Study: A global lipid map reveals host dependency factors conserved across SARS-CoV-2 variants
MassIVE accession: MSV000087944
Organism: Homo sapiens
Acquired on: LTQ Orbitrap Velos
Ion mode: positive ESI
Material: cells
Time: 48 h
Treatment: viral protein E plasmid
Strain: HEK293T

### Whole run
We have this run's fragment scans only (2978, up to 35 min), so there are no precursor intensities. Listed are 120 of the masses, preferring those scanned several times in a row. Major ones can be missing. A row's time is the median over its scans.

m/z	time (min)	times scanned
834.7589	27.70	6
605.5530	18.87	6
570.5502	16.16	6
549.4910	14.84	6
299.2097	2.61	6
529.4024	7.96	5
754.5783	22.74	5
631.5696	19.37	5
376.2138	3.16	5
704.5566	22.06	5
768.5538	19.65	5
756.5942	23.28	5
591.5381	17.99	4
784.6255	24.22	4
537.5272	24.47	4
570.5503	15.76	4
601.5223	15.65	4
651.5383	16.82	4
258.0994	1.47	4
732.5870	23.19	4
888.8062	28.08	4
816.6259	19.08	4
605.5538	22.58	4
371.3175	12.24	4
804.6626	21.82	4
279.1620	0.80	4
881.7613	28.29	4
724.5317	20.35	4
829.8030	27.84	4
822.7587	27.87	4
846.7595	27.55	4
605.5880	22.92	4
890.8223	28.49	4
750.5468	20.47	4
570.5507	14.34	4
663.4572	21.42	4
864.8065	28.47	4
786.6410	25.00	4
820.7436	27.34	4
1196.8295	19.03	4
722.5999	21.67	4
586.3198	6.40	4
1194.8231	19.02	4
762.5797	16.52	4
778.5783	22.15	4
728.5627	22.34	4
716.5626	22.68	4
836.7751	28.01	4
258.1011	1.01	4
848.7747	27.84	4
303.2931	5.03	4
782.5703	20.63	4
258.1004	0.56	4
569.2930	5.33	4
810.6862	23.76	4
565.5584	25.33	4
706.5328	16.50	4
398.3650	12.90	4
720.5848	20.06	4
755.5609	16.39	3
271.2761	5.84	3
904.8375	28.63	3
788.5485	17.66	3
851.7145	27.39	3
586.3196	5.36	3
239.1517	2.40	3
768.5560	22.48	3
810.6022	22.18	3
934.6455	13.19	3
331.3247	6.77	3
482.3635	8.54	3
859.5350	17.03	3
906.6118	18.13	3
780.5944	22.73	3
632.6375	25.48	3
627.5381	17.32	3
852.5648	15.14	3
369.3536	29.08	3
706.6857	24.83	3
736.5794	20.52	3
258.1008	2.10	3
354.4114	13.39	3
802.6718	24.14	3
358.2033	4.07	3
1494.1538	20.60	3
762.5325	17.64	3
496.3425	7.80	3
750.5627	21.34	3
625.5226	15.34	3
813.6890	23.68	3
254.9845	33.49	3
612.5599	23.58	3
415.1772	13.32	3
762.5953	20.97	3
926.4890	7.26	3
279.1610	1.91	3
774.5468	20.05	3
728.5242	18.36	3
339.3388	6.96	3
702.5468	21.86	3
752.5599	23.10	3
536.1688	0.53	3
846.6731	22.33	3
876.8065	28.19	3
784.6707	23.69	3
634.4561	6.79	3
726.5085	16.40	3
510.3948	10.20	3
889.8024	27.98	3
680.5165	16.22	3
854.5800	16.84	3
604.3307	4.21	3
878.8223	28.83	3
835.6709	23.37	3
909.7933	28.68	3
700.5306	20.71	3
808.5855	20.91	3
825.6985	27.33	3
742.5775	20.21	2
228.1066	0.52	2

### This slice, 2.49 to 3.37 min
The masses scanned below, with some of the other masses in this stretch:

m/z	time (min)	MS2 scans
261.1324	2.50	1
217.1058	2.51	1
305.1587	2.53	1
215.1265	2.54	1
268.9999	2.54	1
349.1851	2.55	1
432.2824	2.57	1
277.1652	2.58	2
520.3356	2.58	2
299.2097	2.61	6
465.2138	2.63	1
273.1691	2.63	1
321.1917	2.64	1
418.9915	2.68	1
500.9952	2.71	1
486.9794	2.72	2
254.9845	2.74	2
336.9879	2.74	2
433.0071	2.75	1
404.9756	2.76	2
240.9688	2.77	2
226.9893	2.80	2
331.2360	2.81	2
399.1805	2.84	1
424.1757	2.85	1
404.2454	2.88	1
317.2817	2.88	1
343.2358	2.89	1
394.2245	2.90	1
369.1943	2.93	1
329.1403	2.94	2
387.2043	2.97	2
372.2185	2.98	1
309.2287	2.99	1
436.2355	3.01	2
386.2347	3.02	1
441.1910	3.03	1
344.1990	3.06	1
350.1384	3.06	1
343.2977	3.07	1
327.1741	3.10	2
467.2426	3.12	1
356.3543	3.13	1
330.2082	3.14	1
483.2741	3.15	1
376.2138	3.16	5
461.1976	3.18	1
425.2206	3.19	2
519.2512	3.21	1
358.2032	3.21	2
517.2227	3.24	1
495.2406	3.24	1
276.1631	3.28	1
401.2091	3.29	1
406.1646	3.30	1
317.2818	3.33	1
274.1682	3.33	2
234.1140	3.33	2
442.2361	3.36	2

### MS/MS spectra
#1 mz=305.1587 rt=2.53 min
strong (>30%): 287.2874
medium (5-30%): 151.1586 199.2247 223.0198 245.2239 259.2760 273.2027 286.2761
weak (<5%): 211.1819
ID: Best ion formula, uncertain: C12H26NaO7+. This ion alone may not settle the call. Some main peaks are unassigned, so the spectrum may be mixed.

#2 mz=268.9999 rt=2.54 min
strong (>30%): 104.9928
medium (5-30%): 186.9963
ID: Reads as salt cluster ion (C6H9O6Na4+). (p = 0.97)

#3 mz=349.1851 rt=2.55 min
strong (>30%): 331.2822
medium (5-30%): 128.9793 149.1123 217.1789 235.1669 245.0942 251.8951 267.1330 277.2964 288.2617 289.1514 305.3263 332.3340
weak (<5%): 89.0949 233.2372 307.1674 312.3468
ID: The ion is C14H30NaO8+. This ion alone may not settle the call. Some main peaks are unassigned, so the spectrum may be mixed.

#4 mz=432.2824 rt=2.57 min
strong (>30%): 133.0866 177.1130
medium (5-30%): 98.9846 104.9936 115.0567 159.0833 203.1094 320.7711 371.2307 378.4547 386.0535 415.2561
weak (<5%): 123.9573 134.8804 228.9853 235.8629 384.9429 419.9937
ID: [M+NH4]+ of C18H38O10, probably Nonaethylene glycol, OCCOCCOCCOCCOCCOCCOCCOCCOCCO. (p = 0.86). Class: Organooxygen compounds. This scan alone may not settle the call.
Chance of each structure for C18H38O10 [M+NH4]+:
  Nonaethylene glycol, OCCOCCOCCOCCOCCOCCOCCOCCOCCO 0.86
  not listed 0.14
Assigned peaks:
  133.0866 C6H13O3+ (*CCOCCOCCO)
  177.1130 C8H17O4+ (*CCOCCOCCOCCO)
  371.2307 C16H35O9+ (*OCCOCCOCCOCCOCCOCCOCCOCCO)
  415.2561 C18H39O10+ (loss of NH3)

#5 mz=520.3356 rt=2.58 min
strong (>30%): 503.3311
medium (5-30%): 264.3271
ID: The ion is C22H50NO12+. This scan alone may not settle the call.

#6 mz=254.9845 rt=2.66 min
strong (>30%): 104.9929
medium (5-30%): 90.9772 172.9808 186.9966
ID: Reads as salt cluster ion (C5H7O6Na4+). (p = 0.97)

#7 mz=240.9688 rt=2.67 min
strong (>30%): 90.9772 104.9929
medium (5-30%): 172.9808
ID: Reads as salt cluster ion (C4H5O6Na4+). (p = 0.97)

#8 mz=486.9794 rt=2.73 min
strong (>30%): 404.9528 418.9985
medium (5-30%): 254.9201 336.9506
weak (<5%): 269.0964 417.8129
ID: Reads as salt cluster ion (C10H12O10F3Na6+). This scan alone may not settle the call. (p = 0.76)

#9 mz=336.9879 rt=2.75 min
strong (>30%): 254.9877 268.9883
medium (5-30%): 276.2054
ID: Likely inorganic or metal-containing ion. (p = 0.65)

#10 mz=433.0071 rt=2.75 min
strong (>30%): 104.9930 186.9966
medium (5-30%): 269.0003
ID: Reads as salt cluster ion (C10H15O10Na6+). (p = 0.87)

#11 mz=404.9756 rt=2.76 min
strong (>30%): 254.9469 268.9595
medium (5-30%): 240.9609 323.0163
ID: Reads as salt cluster ion (C8H9O8F3Na5+). This scan alone may not settle the call. (p = 0.92)

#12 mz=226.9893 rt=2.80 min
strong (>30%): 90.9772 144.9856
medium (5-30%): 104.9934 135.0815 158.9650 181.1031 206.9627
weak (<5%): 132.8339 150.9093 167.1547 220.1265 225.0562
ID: Likely inorganic or metal-containing ion. (p = 0.80)

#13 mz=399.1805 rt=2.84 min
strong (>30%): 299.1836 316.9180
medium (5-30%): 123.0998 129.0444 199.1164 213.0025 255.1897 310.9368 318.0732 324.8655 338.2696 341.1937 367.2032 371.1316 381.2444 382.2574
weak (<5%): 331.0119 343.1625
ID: Best ion formula, uncertain: C21H28NaO6+. This scan alone may not settle the call. Some main peaks are unassigned, so the spectrum may be mixed.

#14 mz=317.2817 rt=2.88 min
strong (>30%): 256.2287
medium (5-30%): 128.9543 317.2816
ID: Best ion formula, uncertain: C17H37N2O3+. This ion alone may not settle the call. (p = 0.61).
Assigned peaks:
  256.2287 C15H30NO2+ (loss of C2H7NO)
  317.2816 C17H37N2O3+ precursor

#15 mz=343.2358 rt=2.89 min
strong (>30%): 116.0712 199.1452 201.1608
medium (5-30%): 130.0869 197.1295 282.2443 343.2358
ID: Candidate ion formulas, none certain: C16H31N4O4+, score 0.81. The first would be C16H30N4O4 as [M+H]+. If C16H31N4O4+: assigned ions: 201.1608 C10H21N2O2+, 199.1452 C10H19N2O2+, 197.1295 C10H17N2O2+, 130.0869 C6H12NO2+, 116.0712 C5H10NO2+. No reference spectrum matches.

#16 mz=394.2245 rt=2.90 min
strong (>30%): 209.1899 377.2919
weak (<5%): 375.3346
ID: Best ion formula, uncertain: C21H32NO6+. This scan alone may not settle the call. Some main peaks are unassigned, so the spectrum may be mixed.

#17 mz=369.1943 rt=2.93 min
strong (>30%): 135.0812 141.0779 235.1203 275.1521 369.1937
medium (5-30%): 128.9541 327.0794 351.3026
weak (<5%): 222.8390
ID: Best ion formula, uncertain: C20H25N4O3+. (p = 0.68).
Assigned peaks:
  135.0812 C9H11O+
  141.0779 C5H9N4O+
  235.1203 C11H15N4O2+
  275.1521 C14H19N4O2+ (loss of C6H6O)
  369.1937 C20H25N4O3+ precursor

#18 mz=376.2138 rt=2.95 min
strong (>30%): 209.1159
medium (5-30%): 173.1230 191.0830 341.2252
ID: Best ion formula, uncertain: C21H30NO5+.

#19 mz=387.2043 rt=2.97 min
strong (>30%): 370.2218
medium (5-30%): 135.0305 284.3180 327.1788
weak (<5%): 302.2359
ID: The ion is C20H27N4O4+. This scan alone may not settle the call. Some main peaks are unassigned, so the spectrum may be mixed.

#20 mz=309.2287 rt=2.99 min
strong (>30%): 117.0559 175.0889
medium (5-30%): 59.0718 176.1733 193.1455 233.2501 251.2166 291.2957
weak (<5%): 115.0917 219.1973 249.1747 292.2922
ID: Best ion formula, uncertain: C15H33O6+. Some main peaks are unassigned, so the spectrum may be mixed.

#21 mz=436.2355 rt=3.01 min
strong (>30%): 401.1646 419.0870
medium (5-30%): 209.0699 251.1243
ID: The ion is C23H34NO7+. This scan alone may not settle the call. Some main peaks are unassigned, so the spectrum may be mixed.

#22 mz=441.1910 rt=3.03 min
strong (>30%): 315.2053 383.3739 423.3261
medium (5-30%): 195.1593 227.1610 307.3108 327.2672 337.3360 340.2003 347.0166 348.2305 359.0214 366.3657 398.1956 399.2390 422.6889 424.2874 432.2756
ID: The ion is C23H30NaO7+. This ion alone may not settle the call. Some main peaks are unassigned, so the spectrum may be mixed.

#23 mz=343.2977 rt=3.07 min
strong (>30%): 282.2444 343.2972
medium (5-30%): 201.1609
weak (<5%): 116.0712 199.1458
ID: Best ion formula, uncertain: C19H39N2O3+. (p = 0.73).
Assigned peaks:
  116.0712 C5H10NO2+
  199.1458 C10H19N2O2+
  201.1609 C10H21N2O2+
  282.2444 C17H32NO2+ (loss of C2H7NO)
  343.2972 C19H39N2O3+ precursor

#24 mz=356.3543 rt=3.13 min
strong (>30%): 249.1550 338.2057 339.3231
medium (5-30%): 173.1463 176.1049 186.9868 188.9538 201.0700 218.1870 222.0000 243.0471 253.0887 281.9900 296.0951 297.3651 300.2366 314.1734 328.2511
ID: Best ion formula, uncertain: C22H46NO2+. Some main peaks are unassigned, so the spectrum may be mixed.

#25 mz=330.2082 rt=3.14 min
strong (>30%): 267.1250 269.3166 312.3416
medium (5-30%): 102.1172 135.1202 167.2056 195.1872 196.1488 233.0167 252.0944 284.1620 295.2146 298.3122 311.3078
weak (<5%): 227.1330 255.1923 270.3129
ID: Best ion formula, uncertain: C20H28NO3+. This scan alone may not settle the call. Some main peaks are unassigned, so the spectrum may be mixed.

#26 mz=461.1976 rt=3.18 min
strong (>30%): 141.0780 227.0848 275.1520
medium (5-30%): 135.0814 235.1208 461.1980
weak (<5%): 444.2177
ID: Small ions: 141.0780 C5H9N4O+, 135.0814 C9H11O+. Candidate ion formulas, none certain: C23H30ClN4O4+, score 0.09. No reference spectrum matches.

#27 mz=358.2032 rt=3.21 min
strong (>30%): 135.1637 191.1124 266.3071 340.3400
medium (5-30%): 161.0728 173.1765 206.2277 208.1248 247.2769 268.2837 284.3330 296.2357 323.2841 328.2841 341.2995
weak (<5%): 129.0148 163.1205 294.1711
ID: Best ion formula, uncertain: C21H28NO4+. Some main peaks are unassigned, so the spectrum may be mixed.

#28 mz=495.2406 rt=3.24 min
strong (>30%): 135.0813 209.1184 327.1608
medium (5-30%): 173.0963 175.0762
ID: Likely formula C29H34O7 ([M+H]+, ion C29H35O7+). (p = 0.94). Class: Benzene and substituted derivatives.
Chance of each structure for C29H34O7 [M+H]+:
  CC(=O)c1ccc(OCC(O)COc2ccc(C(C)(C)c3ccc(OCC(O)CO)cc3)cc2)cc1 (in silico) 0.21
  not listed 0.79
Assigned peaks:
  135.0813 C9H11O+
  173.0963 C12H13O+
  175.0762 C11H11O2+
  209.1184 C12H17O3+
  327.1608 C20H23O4+

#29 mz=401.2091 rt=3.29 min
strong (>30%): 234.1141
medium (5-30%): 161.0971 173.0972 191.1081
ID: Likely formula C22H28N2O5 ([M+H]+, ion C22H29N2O5+). (p = 0.87).
Chance of each structure for C22H28N2O5 [M+H]+:
  CC(Cc1ccc(OCC2CNC(=O)O2)cc1)NCC(O)COc1ccccc1 (in silico) 0.20
  not listed 0.80
Assigned peaks:
  161.0971 C11H13O+
  173.0972 C12H13O+
  191.1081 C12H15O2+
  234.1141 C13H16NO3+

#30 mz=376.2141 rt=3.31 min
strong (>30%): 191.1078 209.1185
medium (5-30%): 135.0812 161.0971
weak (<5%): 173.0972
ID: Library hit: Bisphenol A (2,3-dihydroxypropyl) glycidyl ether; C21H26O5; [M+NH4]+; CC(C)(c1ccc(OCC(O)CO)cc1)c1ccc(OCC2CO2)cc1.
Assigned peaks:
  135.0812 C9H11O+
  161.0971 C11H13O+
  173.0972 C12H13O+
  191.1078 C12H15O2+ (*C(C)(C)c1ccc(OCC2CO2)cc1)
  209.1185 C12H17O3+ (*C(C)(C)c1ccc(OCC(O)CO)cc1)

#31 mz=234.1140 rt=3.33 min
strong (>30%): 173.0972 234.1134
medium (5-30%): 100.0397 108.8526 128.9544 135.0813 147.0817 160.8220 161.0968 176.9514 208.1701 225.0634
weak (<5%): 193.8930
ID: Likely formula C13H15NO3 ([M+H]+, ion C13H16NO3+). (p = 0.89).
Assigned peaks:
  100.0397 C4H6NO2+
  135.0813 C9H11O+ (loss of C4H5NO2)
  147.0817 C10H11O+ (loss of C3H5NO2)
  161.0968 C11H13O+ (loss of C2H3NO2)
  173.0972 C12H13O+ (loss of CH3NO2)
  234.1134 C13H16NO3+ precursor

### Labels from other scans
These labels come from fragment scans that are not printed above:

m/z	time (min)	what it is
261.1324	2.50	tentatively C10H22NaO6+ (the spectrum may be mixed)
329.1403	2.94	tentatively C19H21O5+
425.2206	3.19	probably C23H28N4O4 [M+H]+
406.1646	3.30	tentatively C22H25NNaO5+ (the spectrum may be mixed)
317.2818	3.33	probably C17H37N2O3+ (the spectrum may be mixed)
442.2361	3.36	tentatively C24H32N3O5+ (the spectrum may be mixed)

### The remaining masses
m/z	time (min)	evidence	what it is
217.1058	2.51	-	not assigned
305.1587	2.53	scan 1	tentatively C12H26NaO7+ (the spectrum may be mixed)
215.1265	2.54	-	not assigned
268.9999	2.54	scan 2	probably a salt cluster ion
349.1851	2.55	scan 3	probably C14H30NaO8+ (the spectrum may be mixed)
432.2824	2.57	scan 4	likely Nonaethylene glycol, C18H38O10 [M+NH4]+, usually a lab contaminant
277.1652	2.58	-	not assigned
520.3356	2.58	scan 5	probably C22H50NO12+, in a PEG-type series, so probably a contaminant
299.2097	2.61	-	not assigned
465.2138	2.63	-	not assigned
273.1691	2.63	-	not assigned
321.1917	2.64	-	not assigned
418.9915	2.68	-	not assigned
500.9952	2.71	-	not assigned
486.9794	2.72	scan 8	probably a salt cluster ion
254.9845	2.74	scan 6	probably a salt cluster ion
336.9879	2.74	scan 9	probably an inorganic or metal-containing ion
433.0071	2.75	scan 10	probably a salt cluster ion
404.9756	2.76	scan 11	probably a salt cluster ion
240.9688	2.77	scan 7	probably a salt cluster ion
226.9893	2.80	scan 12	probably an inorganic or metal-containing ion
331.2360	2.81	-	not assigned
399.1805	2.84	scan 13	tentatively C21H28NaO6+ (the spectrum may be mixed)
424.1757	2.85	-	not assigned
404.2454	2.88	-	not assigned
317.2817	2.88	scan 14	tentatively C17H37N2O3+
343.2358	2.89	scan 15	not assigned
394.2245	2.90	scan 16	tentatively C21H32NO6+ (the spectrum may be mixed)
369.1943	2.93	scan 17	tentatively C20H25N4O3+
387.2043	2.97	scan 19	probably C20H27N4O4+ (the spectrum may be mixed)
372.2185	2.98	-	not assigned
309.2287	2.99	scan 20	tentatively C15H33O6+ (the spectrum may be mixed)
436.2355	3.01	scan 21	probably C23H34NO7+ (the spectrum may be mixed)
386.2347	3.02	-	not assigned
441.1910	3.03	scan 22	probably C23H30NaO7+ (the spectrum may be mixed)
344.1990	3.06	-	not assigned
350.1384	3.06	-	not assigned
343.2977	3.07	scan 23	tentatively C19H39N2O3+
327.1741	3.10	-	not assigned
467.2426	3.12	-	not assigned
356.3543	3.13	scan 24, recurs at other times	tentatively C22H46NO2+ (the spectrum may be mixed) (perhaps background, or a peak's tail)
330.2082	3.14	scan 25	tentatively C20H28NO3+ (the spectrum may be mixed)
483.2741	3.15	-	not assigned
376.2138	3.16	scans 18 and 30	putatively Bisphenol A (2,3-dihydroxypropyl) glycidyl ether, C21H26O5 [M+NH4]+, usually a lab contaminant
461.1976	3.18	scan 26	not assigned
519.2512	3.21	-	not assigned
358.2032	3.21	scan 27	tentatively C21H28NO4+ (the spectrum may be mixed)
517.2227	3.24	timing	probably [M+Na]+ of the molecule that gives 495.2406 (C29H34O7)
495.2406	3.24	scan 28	probably C29H34O7 [M+H]+
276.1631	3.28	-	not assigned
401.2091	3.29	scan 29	probably C22H28N2O5 [M+H]+
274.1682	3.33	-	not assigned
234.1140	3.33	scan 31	probably C13H15NO3 [M+H]+

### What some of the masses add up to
- At 3.24 min, 2 masses probably come from one molecule, C29H34O7: 495.2406 [M+H]+ and 517.2227 [M+Na]+.